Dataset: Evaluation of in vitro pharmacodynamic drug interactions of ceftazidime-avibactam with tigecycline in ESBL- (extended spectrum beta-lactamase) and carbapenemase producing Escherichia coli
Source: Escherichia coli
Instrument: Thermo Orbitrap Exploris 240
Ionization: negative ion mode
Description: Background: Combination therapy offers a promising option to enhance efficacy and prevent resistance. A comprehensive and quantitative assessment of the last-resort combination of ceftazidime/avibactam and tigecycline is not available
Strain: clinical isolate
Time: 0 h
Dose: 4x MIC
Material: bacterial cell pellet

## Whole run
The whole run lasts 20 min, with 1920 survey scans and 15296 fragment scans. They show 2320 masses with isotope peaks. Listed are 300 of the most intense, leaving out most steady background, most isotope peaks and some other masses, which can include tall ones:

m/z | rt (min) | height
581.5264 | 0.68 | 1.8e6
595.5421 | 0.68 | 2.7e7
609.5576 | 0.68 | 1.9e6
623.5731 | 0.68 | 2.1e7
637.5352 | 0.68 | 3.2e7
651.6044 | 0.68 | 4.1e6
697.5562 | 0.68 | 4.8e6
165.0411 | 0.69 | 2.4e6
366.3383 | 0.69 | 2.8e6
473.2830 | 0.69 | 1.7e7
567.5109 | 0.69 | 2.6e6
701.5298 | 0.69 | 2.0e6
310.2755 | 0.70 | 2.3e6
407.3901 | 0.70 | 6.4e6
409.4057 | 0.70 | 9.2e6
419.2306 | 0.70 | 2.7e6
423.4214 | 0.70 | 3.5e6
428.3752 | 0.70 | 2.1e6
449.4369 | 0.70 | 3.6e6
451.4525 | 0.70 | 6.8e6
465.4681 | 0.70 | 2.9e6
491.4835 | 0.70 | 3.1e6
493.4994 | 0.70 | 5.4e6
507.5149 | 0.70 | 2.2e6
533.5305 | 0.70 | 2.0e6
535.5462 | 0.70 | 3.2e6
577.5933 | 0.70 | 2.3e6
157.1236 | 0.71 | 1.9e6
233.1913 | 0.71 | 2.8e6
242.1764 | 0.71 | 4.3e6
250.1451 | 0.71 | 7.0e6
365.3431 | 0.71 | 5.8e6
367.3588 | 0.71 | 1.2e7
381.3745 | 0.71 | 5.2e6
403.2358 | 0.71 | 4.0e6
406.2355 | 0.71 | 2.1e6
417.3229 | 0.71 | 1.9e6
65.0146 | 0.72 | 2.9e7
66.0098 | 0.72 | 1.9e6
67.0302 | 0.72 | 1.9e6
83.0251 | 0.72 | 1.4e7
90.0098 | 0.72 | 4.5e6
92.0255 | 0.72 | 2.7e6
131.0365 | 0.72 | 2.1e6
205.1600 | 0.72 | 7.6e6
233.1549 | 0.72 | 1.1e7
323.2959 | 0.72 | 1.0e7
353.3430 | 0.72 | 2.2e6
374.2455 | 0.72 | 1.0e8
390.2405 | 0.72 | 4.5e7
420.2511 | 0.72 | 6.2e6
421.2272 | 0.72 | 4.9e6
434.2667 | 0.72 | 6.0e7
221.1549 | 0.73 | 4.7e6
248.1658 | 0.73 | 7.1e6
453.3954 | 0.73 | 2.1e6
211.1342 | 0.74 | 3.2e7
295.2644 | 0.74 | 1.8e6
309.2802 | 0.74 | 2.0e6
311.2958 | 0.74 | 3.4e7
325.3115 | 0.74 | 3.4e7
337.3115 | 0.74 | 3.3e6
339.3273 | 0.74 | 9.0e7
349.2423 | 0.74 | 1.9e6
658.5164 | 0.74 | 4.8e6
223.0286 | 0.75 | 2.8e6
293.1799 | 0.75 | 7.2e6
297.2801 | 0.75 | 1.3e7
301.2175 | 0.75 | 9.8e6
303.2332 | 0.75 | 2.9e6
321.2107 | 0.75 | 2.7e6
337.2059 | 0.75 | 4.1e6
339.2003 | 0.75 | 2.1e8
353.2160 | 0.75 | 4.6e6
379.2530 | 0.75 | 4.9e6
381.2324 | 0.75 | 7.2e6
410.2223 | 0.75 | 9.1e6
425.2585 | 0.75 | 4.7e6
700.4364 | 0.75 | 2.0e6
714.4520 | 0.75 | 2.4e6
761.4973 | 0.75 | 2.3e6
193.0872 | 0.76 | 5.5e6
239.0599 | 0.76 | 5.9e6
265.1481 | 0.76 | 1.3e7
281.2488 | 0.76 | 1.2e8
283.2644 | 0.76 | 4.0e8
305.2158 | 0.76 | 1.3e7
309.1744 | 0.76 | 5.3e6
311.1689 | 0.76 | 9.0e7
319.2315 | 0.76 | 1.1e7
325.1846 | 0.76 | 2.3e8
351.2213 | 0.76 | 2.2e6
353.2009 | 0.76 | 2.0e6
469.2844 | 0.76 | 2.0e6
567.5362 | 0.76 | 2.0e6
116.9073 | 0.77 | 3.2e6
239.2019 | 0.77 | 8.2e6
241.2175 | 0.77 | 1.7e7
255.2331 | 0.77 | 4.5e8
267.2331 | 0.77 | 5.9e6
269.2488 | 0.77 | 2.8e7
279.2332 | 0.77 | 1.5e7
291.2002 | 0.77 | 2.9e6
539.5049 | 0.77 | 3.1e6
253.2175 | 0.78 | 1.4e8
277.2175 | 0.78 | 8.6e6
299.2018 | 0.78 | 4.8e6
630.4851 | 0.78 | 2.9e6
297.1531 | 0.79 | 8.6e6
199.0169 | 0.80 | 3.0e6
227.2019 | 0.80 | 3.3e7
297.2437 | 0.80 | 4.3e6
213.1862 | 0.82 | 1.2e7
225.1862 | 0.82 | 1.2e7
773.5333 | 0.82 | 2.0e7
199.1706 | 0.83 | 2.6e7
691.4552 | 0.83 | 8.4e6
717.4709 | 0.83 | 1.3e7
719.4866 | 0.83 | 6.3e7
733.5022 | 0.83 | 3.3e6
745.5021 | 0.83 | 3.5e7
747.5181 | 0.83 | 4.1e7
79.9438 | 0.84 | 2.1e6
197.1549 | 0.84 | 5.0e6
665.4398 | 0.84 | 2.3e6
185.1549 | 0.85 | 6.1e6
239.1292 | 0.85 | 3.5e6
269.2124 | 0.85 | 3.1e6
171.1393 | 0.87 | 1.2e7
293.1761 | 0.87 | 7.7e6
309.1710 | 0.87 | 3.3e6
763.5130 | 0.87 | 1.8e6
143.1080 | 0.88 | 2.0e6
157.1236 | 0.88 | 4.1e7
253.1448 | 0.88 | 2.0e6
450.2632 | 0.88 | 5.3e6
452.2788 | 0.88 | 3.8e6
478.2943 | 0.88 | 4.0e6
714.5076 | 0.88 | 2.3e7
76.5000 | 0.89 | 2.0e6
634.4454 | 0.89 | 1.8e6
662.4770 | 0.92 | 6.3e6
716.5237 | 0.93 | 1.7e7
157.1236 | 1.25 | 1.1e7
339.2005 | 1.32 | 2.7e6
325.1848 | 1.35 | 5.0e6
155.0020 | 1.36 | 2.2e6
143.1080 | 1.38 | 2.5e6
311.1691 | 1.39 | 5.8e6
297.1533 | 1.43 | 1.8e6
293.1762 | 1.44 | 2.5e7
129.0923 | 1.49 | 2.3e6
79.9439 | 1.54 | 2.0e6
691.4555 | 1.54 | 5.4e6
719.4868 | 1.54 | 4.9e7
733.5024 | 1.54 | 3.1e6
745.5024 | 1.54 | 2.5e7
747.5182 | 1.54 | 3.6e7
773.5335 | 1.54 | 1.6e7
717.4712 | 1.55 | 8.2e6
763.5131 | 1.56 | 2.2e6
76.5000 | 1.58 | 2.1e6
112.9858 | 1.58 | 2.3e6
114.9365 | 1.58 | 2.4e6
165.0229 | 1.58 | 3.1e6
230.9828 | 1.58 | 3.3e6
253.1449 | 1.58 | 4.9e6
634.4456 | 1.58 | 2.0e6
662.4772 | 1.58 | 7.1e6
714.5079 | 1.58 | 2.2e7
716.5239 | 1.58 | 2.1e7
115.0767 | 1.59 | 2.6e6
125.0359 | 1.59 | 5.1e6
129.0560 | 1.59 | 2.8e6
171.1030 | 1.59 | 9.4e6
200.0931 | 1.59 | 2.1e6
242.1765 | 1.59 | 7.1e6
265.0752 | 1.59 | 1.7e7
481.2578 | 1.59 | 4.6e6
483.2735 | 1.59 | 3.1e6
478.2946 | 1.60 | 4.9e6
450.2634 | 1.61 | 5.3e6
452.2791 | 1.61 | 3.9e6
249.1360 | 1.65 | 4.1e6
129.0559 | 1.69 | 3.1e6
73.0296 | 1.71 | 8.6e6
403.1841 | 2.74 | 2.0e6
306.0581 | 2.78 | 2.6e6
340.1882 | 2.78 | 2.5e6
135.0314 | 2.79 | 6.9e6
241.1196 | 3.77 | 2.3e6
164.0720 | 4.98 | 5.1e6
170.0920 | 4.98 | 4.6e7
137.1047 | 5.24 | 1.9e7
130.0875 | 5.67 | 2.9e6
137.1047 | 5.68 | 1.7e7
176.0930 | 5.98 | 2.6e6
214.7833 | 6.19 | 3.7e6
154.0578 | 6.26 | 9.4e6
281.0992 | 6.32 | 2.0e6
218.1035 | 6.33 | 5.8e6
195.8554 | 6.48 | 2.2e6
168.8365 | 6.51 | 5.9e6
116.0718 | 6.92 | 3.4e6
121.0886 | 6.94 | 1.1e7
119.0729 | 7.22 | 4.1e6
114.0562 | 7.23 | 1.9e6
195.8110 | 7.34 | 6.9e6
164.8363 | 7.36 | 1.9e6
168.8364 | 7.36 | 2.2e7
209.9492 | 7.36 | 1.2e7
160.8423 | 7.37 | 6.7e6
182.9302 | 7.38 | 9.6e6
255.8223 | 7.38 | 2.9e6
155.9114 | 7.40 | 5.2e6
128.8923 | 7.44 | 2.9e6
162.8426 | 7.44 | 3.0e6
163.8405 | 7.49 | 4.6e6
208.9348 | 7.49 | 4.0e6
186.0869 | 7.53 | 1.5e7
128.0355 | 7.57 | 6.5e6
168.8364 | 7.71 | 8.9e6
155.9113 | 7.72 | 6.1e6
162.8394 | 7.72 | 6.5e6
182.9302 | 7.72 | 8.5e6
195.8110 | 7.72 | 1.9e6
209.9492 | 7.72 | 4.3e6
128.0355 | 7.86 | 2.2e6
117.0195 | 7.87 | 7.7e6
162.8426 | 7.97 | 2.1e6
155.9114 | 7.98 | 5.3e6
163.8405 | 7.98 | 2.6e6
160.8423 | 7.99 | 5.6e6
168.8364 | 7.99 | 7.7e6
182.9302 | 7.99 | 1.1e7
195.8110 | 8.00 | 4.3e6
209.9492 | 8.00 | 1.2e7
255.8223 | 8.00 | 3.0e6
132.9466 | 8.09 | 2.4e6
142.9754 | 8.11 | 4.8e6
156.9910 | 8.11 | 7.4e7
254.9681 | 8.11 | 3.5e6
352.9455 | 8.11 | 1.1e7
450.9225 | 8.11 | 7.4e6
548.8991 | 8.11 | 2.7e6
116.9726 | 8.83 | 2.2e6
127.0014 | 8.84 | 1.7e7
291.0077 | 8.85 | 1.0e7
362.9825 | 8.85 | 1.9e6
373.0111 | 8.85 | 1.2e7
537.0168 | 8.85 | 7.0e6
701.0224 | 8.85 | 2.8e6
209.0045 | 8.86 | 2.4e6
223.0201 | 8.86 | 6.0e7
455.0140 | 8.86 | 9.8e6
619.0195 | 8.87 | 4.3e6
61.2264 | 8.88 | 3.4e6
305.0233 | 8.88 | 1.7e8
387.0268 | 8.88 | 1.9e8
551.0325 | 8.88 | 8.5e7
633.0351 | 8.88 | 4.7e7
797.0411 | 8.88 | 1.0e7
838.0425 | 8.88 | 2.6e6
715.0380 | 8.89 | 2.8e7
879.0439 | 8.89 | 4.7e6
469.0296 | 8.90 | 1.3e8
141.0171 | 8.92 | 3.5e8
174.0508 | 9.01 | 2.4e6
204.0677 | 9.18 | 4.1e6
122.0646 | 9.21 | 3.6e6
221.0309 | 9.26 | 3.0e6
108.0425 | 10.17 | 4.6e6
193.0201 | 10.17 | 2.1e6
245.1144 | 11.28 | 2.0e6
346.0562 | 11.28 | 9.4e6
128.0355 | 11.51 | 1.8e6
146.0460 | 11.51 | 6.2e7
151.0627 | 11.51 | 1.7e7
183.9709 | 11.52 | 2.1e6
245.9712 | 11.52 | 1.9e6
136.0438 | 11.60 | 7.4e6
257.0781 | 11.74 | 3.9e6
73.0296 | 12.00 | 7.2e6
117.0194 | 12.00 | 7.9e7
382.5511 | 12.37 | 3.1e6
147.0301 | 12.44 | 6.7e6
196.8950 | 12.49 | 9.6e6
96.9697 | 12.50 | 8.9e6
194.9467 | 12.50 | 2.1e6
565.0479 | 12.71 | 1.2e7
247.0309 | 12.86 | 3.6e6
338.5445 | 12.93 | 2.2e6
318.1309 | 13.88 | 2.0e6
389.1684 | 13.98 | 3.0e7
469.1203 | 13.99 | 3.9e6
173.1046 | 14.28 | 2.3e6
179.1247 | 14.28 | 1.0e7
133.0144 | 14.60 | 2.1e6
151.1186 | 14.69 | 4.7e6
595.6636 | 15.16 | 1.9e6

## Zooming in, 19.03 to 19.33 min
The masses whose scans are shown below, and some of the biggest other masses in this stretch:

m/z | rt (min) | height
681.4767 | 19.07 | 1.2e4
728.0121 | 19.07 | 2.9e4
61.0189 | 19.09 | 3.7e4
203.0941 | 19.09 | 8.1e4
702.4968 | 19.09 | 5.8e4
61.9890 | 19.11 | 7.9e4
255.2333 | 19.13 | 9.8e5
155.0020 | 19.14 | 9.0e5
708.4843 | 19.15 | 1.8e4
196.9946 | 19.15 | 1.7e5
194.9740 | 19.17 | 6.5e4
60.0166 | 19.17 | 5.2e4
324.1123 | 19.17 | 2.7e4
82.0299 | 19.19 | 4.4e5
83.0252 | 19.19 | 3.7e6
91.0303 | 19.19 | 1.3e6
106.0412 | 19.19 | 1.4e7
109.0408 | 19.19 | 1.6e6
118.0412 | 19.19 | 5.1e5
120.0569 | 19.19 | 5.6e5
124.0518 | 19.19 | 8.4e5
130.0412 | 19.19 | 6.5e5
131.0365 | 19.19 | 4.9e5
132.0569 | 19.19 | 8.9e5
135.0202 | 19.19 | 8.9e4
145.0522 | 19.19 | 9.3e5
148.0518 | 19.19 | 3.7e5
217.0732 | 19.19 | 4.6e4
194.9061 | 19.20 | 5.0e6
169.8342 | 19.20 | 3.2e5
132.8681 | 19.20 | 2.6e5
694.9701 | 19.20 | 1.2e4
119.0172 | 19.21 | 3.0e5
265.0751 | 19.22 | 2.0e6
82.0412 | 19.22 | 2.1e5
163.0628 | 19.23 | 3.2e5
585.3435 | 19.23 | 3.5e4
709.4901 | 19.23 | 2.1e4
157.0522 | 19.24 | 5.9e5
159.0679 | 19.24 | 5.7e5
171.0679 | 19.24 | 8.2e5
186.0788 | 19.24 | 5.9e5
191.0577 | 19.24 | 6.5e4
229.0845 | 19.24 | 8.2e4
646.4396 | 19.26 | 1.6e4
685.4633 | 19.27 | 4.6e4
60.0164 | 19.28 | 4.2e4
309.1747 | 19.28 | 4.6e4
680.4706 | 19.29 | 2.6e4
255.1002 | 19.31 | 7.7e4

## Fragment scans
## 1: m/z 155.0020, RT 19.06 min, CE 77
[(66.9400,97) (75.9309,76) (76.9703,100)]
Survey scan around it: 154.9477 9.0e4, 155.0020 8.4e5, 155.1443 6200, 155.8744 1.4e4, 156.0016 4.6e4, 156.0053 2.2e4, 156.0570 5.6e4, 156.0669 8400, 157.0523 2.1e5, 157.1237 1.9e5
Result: Best ion formula, uncertain: C3H7O5S-.

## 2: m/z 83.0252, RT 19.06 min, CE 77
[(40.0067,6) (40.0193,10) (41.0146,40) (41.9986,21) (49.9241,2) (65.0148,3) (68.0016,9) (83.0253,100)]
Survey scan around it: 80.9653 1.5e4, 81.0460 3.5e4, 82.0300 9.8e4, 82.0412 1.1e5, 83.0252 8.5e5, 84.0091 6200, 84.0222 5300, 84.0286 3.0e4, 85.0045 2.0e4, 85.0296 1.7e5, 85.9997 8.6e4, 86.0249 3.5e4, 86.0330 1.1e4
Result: Composition C3H3N2O-; not identified further.
Annotated peaks: 40.0193 C2H2N- (HNCO lost); 41.9986 CNO- (C2H3N lost); 65.0148 C3HN2- (H2O lost); 68.0016 C2N2O-•; 83.0253 C3H3N2O- (precursor)

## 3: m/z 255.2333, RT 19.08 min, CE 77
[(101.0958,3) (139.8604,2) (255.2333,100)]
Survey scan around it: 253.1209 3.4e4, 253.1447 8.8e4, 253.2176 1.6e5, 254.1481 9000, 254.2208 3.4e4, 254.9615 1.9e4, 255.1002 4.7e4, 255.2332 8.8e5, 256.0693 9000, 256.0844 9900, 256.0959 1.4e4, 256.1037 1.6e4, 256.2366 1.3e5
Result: Composition C16H31O2-; not identified further. A better scan would help confirm this.

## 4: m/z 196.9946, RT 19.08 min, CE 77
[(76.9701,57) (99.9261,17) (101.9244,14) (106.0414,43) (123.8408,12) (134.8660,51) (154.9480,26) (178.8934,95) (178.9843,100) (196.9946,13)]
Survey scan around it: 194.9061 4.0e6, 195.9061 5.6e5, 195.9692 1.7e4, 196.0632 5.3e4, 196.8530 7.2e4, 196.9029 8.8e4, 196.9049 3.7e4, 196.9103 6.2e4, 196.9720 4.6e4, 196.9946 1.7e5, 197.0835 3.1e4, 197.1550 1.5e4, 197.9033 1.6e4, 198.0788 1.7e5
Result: Likely inorganic or metal-containing ion. The spectrum may be mixed.

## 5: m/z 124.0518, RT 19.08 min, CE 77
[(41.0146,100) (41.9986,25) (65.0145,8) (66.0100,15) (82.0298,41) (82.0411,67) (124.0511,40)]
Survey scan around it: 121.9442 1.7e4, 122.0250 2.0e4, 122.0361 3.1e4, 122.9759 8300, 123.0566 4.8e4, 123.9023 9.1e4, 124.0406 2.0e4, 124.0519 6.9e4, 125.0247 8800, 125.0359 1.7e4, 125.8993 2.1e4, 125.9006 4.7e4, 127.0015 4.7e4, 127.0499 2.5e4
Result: Composition C5H6N3O-; not identified further.
Annotated peaks: 41.9986 CNO- (C4H6N2 lost); 65.0145 C3HN2- (C2H5NO lost); 82.0298 C4H4NO- (CH2N2 lost); 82.0411 C3H4N3- (C2H2O lost); 124.0511 C5H6N3O- (precursor)

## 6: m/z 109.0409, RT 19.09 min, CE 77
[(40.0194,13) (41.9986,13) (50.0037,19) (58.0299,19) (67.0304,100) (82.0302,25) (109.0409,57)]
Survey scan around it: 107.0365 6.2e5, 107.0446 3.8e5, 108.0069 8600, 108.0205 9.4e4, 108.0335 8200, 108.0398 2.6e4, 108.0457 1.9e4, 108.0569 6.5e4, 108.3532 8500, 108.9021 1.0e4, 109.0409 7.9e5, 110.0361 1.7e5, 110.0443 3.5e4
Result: Ion C5H5N2O-, likely [M-H]- of C5H6N2O; structure open.
Annotated peaks: 40.0194 C2H2N- (C3H3NO lost); 41.9986 CNO- (C4H5N lost); 50.0037 C3N- (C2H5NO lost); 67.0304 C3H3N2- (C2H2O lost); 82.0302 C4H4NO- (HCN lost); 109.0409 C5H5N2O- (precursor)
Possible structures for C5H6N2O [M-H]- (probability): 31% N-[(Z)-2-cyanoethenyl]acetamide, CC(=O)NC=CC#N; 12% N-(1-cyanoethenyl)acetamide, C=C(C#N)NC(C)=O; 4% 1-Acetylimidazole, CC(=O)n1ccnc1; 53% other

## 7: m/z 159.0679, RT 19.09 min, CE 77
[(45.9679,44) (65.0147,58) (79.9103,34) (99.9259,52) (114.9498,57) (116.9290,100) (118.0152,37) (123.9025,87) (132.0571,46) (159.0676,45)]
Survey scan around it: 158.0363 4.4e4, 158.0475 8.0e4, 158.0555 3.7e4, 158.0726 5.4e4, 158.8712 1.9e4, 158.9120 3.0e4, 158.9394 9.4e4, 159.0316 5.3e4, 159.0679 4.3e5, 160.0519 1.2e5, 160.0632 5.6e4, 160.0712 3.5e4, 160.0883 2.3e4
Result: Best ion formula, uncertain: C8H7N4-. A better scan would help confirm this. Some main peaks are unassigned, so the spectrum may be mixed.

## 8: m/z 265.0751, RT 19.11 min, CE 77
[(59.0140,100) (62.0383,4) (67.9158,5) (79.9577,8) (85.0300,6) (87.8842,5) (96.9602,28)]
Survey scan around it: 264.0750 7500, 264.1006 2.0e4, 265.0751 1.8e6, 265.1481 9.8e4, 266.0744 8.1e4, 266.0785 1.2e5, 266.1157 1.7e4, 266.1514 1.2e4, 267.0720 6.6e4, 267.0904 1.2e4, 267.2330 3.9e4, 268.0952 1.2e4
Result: Composition C10H17O6S-; not identified further. A better scan would help confirm this.
Annotated peaks: 59.0140 C2H3O2-; 85.0300 C4H5O2-; 96.9602 HO4S-

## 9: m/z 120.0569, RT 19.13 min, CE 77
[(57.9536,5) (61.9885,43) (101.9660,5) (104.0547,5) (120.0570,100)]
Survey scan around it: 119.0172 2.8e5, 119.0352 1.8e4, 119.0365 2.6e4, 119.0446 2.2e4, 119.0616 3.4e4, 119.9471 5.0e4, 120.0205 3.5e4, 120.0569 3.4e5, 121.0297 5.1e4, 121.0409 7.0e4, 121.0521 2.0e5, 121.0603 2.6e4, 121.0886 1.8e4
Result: Composition C6H6N3-; not identified further. A better scan would help confirm this.

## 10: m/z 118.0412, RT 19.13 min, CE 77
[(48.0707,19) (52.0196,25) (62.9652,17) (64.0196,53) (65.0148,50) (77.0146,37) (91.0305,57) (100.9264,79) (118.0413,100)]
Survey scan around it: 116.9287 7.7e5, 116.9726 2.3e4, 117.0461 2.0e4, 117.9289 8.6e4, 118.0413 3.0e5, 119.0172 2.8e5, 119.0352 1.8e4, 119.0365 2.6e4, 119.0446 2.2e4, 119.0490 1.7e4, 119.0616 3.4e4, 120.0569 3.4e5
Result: Ion C6H4N3-, likely [M-H]- of C6H5N3; structure open.
Annotated peaks: 52.0196 C3H2N- (C3H2N2 lost); 64.0196 C4H2N- (C2H2N2 lost); 65.0148 C3HN2- (C3H3N lost); 77.0146 C4HN2- (C2H3N lost); 91.0305 C5H3N2- (HCN lost); 118.0413 C6H4N3- (precursor)
Possible structures for C6H5N3 [M-H]- (probability): 7% 5H-pyrrolo[2,3-b]pyrazine, c1cnc2[nH]ccc2n1; 5% propane-1,1,3-tricarbonitrile, N#CCCC(C#N)C#N; 3% Pyrazolopyrimidine, c1cnc2ccnn2c1; 85% other

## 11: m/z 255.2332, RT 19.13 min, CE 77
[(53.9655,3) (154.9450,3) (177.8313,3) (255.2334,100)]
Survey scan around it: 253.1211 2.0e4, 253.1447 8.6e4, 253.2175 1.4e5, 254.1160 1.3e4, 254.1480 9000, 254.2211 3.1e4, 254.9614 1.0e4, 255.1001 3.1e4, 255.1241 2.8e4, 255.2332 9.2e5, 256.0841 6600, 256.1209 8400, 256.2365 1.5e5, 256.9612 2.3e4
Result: Composition C16H31O2-; not identified further.

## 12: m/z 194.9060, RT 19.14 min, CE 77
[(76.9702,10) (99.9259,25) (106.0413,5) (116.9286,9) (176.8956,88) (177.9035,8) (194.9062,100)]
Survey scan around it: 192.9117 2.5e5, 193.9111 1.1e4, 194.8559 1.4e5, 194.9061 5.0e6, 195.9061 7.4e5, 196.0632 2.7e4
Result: Likely inorganic or metal-containing ion.

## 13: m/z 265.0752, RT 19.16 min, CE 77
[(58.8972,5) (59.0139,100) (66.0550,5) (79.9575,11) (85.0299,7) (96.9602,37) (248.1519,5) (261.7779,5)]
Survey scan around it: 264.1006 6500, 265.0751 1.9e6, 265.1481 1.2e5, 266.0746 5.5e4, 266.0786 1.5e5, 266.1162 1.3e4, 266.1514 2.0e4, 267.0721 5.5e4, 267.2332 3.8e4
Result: Best ion formula, uncertain: C10H17O6S-. A better scan would help confirm this.
Annotated peaks: 59.0139 C2H3O2-; 85.0299 C4H5O2-; 96.9602 HO4S-

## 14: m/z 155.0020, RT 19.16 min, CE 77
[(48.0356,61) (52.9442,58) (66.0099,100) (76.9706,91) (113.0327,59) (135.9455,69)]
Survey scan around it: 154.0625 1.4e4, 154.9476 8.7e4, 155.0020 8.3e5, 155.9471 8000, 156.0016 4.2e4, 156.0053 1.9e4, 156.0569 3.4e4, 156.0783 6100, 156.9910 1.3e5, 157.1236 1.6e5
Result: Best ion formula, uncertain: C3H7O5S-. A better scan would help confirm this.

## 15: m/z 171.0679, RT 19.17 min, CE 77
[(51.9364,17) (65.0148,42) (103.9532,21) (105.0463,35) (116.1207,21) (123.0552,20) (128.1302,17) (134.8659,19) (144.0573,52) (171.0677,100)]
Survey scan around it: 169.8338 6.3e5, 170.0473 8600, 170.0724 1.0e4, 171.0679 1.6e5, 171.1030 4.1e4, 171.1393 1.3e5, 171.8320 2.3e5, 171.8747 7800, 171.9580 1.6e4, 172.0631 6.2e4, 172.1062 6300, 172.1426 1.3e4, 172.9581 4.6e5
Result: Ion C9H7N4-, likely [M-H]- of C9H8N4; structure open. The spectrum may be mixed.
Annotated peaks: 65.0148 C3HN2-; 105.0463 C6H5N2- (C3H2N2 lost); 144.0573 C8H6N3- (HCN lost); 171.0677 C9H7N4- (precursor)

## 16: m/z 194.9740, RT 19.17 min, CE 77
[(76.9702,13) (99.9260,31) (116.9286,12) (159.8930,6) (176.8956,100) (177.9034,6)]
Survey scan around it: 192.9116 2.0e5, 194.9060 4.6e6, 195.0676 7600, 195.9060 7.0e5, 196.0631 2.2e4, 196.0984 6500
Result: Likely inorganic or metal-containing ion. The spectrum may be mixed.

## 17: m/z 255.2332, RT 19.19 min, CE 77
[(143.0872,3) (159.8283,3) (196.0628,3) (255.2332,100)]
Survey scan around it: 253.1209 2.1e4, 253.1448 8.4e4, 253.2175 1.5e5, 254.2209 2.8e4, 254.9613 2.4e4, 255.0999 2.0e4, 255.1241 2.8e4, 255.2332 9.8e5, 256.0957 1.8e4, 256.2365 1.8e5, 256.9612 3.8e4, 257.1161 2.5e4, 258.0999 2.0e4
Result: Best ion formula, uncertain: C16H31O2-.

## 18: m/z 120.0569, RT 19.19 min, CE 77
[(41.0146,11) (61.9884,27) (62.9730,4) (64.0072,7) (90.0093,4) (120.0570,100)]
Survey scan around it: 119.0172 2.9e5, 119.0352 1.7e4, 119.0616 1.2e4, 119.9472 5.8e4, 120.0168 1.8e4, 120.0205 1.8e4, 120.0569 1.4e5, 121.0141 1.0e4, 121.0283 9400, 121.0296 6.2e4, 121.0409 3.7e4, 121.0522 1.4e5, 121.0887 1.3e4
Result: Composition C6H6N3-; not identified further.

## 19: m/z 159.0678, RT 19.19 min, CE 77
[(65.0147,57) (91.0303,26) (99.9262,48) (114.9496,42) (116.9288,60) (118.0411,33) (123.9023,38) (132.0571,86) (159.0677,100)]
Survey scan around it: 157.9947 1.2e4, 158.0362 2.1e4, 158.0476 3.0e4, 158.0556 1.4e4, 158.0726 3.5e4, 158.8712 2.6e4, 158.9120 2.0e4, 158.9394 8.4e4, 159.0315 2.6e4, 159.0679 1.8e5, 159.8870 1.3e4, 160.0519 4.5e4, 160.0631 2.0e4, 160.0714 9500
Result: Ion C8H7N4-, likely [M-H]- of C8H8N4; structure open.
Annotated peaks: 65.0147 C3HN2- (C5H6N2 lost); 91.0303 C5H3N2- (C3H4N2 lost); 118.0411 C6H4N3- (C2H3N lost); 132.0571 C7H6N3- (HCN lost); 159.0677 C8H7N4- (precursor)

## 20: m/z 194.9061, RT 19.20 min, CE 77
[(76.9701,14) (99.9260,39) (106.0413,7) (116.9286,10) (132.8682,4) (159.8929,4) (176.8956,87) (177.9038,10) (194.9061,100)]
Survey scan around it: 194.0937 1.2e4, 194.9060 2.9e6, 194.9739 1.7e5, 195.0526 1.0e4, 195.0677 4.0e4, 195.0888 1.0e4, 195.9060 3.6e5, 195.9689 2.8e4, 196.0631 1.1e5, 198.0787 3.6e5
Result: Likely inorganic or metal-containing ion.

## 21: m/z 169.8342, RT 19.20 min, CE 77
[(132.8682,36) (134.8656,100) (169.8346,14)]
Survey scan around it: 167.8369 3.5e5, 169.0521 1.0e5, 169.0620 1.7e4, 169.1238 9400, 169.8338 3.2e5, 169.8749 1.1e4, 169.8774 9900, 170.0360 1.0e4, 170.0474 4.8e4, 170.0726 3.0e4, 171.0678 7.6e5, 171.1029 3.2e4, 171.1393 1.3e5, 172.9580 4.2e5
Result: Likely inorganic or metal-containing ion. A better scan would help confirm this.

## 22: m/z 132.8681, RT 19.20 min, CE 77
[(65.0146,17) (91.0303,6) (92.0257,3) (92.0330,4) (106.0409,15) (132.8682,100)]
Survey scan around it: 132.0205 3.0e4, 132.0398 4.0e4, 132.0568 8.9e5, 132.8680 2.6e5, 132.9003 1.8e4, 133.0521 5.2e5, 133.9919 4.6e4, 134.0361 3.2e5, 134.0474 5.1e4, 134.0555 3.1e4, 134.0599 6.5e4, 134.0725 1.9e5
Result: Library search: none. No formula scored well. The spectrum may be mixed.

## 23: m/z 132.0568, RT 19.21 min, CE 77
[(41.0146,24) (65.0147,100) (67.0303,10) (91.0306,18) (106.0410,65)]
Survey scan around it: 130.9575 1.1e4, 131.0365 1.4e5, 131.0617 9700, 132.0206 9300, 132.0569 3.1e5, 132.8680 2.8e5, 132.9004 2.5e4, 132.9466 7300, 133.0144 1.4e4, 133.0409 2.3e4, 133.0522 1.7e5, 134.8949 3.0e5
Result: Composition C7H6N3-; not identified further.
Annotated peaks: 65.0147 C3HN2- (C4H5N lost); 67.0303 C3H3N2- (C4H3N lost); 91.0306 C5H3N2- (C2H3N lost); 106.0410 C5H4N3- (C2H2 lost)

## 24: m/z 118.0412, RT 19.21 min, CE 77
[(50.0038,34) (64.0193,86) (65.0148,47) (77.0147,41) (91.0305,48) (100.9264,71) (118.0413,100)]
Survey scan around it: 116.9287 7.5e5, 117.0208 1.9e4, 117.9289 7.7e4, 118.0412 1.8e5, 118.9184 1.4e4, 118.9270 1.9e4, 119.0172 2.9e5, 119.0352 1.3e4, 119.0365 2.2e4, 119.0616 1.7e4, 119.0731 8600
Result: Ion C6H4N3-, likely [M-H]- of C6H5N3; structure open.
Annotated peaks: 50.0038 C3N- (C3H4N2 lost); 64.0193 C4H2N- (C2H2N2 lost); 65.0148 C3HN2- (C3H3N lost); 77.0147 C4HN2- (C2H3N lost); 91.0305 C5H3N2- (HCN lost); 118.0413 C6H4N3- (precursor)
Possible structures for C6H5N3 [M-H]- (probability): 7% 5H-pyrrolo[2,3-b]pyrazine, c1cnc2[nH]ccc2n1; 5% propane-1,1,3-tricarbonitrile, N#CCCC(C#N)C#N; 3% Pyrazolopyrimidine, c1cnc2ccnn2c1; 85% other

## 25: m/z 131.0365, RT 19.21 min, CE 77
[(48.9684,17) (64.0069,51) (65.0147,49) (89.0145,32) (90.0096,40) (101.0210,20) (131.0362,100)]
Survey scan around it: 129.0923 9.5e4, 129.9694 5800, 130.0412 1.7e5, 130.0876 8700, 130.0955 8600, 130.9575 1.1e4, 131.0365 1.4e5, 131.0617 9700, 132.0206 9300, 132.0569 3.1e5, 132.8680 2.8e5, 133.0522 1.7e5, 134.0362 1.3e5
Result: Composition C6H3N4-; not identified further. Likely class: Organonitrogen compounds.
Annotated peaks: 64.0069 C3N2-•; 65.0147 C3HN2- (C3H2N2 lost); 90.0096 C4N3- (C2H3N lost); 131.0362 C6H3N4- (precursor)

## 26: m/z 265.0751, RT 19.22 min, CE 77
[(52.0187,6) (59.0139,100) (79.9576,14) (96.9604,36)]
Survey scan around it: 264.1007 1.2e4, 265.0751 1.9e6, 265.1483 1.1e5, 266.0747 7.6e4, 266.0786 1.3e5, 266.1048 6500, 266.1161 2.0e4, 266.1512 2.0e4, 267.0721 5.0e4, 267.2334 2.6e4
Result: Best ion formula, uncertain: C10H17O6S-. A better scan would help confirm this.
Annotated peaks: 59.0139 C2H3O2-; 96.9604 HO4S-

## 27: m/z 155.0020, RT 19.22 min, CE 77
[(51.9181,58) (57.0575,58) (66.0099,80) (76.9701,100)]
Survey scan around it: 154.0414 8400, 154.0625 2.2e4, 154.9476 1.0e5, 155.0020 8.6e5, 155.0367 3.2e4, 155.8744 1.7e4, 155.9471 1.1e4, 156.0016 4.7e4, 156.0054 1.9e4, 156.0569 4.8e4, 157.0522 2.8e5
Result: Best ion formula, uncertain: C3H7O5S-.

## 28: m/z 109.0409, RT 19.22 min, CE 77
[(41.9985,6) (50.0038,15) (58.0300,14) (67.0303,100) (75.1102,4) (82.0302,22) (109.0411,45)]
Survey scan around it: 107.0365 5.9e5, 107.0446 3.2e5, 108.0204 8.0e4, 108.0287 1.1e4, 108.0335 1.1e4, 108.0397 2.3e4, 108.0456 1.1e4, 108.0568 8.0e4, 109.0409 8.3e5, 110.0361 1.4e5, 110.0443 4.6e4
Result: Ion C5H5N2O-, likely [M-H]- of C5H6N2O; structure open.
Annotated peaks: 41.9985 CNO- (C4H5N lost); 50.0038 C3N- (C2H5NO lost); 67.0303 C3H3N2- (C2H2O lost); 82.0302 C4H4NO- (HCN lost); 109.0411 C5H5N2O- (precursor)
Possible structures for C5H6N2O [M-H]- (probability): 31% N-[(Z)-2-cyanoethenyl]acetamide, CC(=O)NC=CC#N; 12% N-(1-cyanoethenyl)acetamide, C=C(C#N)NC(C)=O; 4% 1-Acetylimidazole, CC(=O)n1ccnc1; 53% other

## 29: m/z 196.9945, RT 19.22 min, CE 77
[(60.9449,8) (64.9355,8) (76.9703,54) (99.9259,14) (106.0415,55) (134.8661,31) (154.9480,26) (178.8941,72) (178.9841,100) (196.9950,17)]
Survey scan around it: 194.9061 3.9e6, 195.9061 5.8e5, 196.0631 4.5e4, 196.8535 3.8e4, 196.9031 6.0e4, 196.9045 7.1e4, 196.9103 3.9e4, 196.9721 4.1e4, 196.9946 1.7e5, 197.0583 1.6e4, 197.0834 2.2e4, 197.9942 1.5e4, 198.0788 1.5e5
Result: Likely inorganic or metal-containing ion. The spectrum may be mixed.

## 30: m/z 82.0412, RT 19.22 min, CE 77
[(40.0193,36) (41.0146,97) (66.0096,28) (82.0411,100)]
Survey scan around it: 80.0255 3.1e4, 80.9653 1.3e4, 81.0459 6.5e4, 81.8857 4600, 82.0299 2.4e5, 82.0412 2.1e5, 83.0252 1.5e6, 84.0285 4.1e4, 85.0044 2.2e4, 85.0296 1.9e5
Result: Composition C3H4N3-; not identified further.
Annotated peaks: 40.0193 C2H2N- (CH2N2 lost); 82.0411 C3H4N3- (precursor)

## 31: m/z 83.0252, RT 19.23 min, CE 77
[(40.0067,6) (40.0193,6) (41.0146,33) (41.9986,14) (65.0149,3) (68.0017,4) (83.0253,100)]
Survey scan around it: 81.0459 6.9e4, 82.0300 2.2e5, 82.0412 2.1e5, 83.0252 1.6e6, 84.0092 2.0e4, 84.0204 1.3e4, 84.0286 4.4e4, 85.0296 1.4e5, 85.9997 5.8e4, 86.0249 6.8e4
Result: Ion C3H3N2O-, likely [M-H]- of C3H4N2O; structure open.
Annotated peaks: 40.0193 C2H2N- (HNCO lost); 41.9986 CNO- (C2H3N lost); 65.0149 C3HN2- (H2O lost); 68.0017 C2N2O-•; 83.0253 C3H3N2O- (precursor)
Possible structures for C3H4N2O [M-H]- (probability): 31% N-cyanoacetamide, CC(=O)NC#N; 69% other

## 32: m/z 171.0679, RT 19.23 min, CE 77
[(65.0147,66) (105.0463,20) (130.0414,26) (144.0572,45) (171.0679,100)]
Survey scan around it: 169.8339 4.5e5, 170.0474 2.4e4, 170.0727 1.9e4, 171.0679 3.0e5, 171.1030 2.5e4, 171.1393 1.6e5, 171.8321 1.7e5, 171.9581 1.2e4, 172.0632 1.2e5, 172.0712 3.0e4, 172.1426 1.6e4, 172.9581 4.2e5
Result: Composition C9H7N4-; not identified further.
Annotated peaks: 65.0147 C3HN2-; 105.0463 C6H5N2- (C3H2N2 lost); 130.0414 C7H4N3- (C2H3N lost); 144.0572 C8H6N3- (HCN lost); 171.0679 C9H7N4- (precursor)

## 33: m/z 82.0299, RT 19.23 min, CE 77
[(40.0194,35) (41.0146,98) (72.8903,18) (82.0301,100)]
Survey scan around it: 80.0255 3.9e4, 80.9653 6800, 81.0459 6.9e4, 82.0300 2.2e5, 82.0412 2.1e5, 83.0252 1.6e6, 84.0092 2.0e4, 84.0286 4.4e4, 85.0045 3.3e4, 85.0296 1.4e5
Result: Best ion formula, uncertain: C4H4NO-. A better scan would help confirm this.

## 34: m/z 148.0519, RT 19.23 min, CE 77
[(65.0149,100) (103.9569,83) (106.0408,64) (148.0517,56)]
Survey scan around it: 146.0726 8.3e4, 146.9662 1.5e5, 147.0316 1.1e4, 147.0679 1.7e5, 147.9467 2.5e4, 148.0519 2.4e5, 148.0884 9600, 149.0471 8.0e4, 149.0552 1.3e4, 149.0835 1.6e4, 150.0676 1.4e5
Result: Ion C7H6N3O-, likely [M-H]- of C7H7N3O; structure open.
Annotated peaks: 65.0149 C3HN2- (C4H5NO lost); 106.0408 C5H4N3- (C2H2O lost); 148.0517 C7H6N3O- (precursor)
Possible structures for C7H7N3O [M-H]- (probability): 10% 5-methyl-1H-pyrazolo[1,5-a]pyrimidin-7-one, Cc1cc(=O)n2[nH]ccc2n1; 3% 4-amino-6-methyl-2-oxo-1H-pyridine-3-carbonitrile, Cc1cc(N)c(C#N)c(=O)[nH]1; 87% other

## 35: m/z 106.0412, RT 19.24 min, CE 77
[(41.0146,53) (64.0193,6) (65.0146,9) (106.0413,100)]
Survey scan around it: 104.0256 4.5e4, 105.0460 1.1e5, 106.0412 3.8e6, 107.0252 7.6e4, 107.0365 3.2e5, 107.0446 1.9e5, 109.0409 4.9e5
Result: Composition C5H4N3-; not identified further.
Annotated peaks: 64.0193 C4H2N- (CH2N2 lost); 65.0146 C3HN2- (C2H3N lost); 106.0413 C5H4N3- (precursor)

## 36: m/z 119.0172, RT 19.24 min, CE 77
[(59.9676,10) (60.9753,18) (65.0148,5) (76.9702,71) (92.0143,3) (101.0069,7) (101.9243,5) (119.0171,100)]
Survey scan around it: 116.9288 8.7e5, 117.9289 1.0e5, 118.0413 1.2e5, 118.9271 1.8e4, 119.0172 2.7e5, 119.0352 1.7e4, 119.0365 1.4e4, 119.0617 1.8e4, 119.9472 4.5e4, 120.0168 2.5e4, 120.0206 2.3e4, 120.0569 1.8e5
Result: Best ion formula, uncertain: C4H7O2S-. Likely class: Sulfonyls.
Annotated peaks: 60.9753 CHOS- (C3H6O lost); 76.9702 CHO2S- (C3H6 lost); 101.0069 C4H5OS- (H2O lost); 119.0171 C4H7O2S- (precursor)

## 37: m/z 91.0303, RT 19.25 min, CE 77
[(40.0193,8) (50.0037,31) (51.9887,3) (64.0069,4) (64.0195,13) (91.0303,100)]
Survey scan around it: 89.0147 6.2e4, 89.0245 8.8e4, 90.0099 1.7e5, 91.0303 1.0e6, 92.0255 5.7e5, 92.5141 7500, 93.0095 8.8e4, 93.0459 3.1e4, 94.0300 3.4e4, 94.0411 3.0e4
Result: Composition C5H3N2-; not identified further.
Annotated peaks: 50.0037 C3N- (C2H3N lost); 64.0069 C3N2-•; 64.0195 C4H2N- (HCN lost); 91.0303 C5H3N2- (precursor)

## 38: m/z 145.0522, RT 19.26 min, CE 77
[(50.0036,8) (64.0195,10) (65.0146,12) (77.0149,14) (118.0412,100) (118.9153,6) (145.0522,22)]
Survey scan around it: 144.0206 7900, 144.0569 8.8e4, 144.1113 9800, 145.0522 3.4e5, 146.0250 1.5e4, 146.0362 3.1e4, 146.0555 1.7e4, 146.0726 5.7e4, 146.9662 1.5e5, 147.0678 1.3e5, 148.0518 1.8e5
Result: Ion C7H5N4-, likely [M-H]- of C7H6N4; structure open.
Annotated peaks: 50.0036 C3N- (C4H5N3 lost); 64.0195 C4H2N- (C3H3N3 lost); 65.0146 C3HN2- (C4H4N2 lost); 77.0149 C4HN2- (C3H4N2 lost); 118.0412 C6H4N3- (HCN lost); 145.0522 C7H5N4- (precursor)

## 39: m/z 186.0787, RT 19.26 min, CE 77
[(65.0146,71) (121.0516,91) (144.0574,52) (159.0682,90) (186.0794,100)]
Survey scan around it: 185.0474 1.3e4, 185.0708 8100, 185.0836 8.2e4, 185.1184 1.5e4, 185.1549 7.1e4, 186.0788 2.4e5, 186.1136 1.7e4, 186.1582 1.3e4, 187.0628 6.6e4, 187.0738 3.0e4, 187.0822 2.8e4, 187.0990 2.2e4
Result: Ion C9H8N5-, likely [M-H]- of C9H9N5; structure open.
Annotated peaks: 65.0146 C3HN2-; 121.0516 C5H5N4- (C4H3N lost); 144.0574 C8H6N3- (CH2N2 lost); 159.0682 C8H7N4- (HCN lost); 186.0794 C9H8N5- (precursor)

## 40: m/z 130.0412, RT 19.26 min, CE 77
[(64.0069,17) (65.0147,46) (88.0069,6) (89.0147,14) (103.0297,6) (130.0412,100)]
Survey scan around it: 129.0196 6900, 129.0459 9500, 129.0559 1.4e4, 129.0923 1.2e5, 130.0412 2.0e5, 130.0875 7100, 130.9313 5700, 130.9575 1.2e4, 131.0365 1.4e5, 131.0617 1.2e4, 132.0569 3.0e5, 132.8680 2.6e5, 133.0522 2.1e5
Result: Composition C7H4N3-; not identified further. Likely class: Organonitrogen compounds.
Annotated peaks: 64.0069 C3N2-•; 65.0147 C3HN2- (C4H3N lost); 130.0412 C7H4N3- (precursor)

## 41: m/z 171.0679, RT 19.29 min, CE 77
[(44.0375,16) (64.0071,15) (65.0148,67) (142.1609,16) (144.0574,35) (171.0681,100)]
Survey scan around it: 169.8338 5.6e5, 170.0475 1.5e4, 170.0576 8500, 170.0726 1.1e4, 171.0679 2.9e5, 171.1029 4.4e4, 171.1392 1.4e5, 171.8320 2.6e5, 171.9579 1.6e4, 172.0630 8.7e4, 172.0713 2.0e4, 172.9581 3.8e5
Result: Best ion formula, uncertain: C9H7N4-.
Annotated peaks: 64.0071 C3N2-•; 65.0148 C3HN2-; 144.0574 C8H6N3- (HCN lost); 171.0681 C9H7N4- (precursor)

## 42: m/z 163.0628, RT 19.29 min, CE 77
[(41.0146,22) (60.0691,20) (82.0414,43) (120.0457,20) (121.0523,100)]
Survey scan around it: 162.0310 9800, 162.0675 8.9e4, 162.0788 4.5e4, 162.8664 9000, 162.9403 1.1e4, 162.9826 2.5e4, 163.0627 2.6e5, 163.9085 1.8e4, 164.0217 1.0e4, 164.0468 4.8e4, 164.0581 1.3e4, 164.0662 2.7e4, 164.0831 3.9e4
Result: Ion C7H7N4O-, likely [M-H]- of C7H8N4O; structure open.
Annotated peaks: 82.0414 C3H4N3- (C4H3NO lost); 121.0523 C5H5N4- (C2H2O lost)

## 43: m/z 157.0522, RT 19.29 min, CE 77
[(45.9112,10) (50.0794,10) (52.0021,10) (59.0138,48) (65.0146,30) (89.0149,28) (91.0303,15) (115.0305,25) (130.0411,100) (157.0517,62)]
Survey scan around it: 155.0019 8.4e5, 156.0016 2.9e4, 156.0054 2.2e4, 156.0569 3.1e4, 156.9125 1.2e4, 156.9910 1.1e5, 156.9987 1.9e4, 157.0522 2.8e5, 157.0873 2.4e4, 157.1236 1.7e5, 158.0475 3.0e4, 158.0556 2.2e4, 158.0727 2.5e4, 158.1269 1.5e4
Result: Ion C8H5N4-, likely [M-H]- of C8H6N4; structure open.
Annotated peaks: 65.0146 C3HN2- (C5H4N2 lost); 91.0303 C5H3N2- (C3H2N2 lost); 130.0411 C7H4N3- (HCN lost); 157.0517 C8H5N4- (precursor)
Possible structures for C8H6N4 [M-H]- (probability): 6% [3-(cyanoamino)phenyl]cyanamide, N#CNc1cccc(NC#N)c1; 6% [2-(cyanoamino)phenyl]cyanamide, N#CNc1ccccc1NC#N; 5% quinoxaline-2,3-diimine, N=C1N=c2ccccc2=NC1=N; 4% [4-(cyanoamino)phenyl]cyanamide, N#CNc1ccc(NC#N)cc1; 79% other

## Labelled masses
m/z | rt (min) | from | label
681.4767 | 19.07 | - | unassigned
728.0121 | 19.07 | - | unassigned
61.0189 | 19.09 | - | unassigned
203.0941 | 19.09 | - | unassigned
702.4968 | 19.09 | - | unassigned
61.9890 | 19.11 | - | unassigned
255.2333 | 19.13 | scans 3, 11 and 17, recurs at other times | probably C16H31O2- (perhaps background, or a peak's tail)
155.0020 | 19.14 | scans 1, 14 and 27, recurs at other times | tentatively C3H7O5S- (perhaps background, or a peak's tail)
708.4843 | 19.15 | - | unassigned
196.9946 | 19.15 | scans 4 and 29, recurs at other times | probably an inorganic or metal-containing ion (perhaps background, or a peak's tail)
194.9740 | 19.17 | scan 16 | probably an inorganic or metal-containing ion
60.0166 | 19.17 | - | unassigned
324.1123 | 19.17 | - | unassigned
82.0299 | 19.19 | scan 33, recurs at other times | tentatively C4H4NO- (perhaps background, or a peak's tail)
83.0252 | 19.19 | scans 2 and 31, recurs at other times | probably C3H4N2O [M-H]- (perhaps background, or a peak's tail)
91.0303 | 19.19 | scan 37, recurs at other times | C5H3N2- (perhaps background, or a peak's tail)
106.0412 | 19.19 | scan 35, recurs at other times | C5H4N3- (perhaps background, or a peak's tail)
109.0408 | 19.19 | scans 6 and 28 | probably C5H6N2O [M-H]-
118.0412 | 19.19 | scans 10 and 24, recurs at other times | probably C6H5N3 [M-H]- (perhaps background, or a peak's tail)
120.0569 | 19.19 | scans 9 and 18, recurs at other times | probably C6H6N3- (perhaps background, or a peak's tail)
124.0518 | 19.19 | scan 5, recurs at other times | C5H6N3O- (perhaps background, or a peak's tail)
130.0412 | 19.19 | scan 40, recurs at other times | C7H4N3- (perhaps background, or a peak's tail)
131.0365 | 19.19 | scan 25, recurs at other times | C6H3N4- (perhaps background, or a peak's tail)
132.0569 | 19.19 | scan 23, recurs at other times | C7H6N3- (perhaps background, or a peak's tail)
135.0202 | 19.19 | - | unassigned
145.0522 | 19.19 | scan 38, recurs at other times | probably C7H6N4 [M-H]- (perhaps background, or a peak's tail)
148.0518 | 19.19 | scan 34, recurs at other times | probably C7H7N3O [M-H]- (perhaps background, or a peak's tail)
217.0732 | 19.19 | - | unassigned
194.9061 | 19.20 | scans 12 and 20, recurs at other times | probably an inorganic or metal-containing ion (perhaps background, or a peak's tail)
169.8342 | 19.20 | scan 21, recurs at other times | probably an inorganic or metal-containing ion (perhaps background, or a peak's tail)
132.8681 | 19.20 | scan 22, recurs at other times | unassigned (perhaps background, or a peak's tail)
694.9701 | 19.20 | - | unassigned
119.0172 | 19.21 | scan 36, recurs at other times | tentatively C4H7O2S- (perhaps background, or a peak's tail)
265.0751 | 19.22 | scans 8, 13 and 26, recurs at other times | probably C10H17O6S- (perhaps background, or a peak's tail)
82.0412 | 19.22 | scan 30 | C3H4N3-
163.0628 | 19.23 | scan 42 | probably C7H8N4O [M-H]-
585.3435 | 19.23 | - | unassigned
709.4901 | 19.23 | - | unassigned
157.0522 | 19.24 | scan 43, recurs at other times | probably C8H6N4 [M-H]- (perhaps background, or a peak's tail)
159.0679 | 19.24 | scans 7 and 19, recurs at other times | probably C8H8N4 [M-H]- (perhaps background, or a peak's tail)
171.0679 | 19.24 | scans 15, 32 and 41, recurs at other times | probably C9H8N4 [M-H]- (the spectrum may be mixed) (perhaps background, or a peak's tail)
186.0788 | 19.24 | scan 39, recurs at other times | probably C9H9N5 [M-H]- (perhaps background, or a peak's tail)
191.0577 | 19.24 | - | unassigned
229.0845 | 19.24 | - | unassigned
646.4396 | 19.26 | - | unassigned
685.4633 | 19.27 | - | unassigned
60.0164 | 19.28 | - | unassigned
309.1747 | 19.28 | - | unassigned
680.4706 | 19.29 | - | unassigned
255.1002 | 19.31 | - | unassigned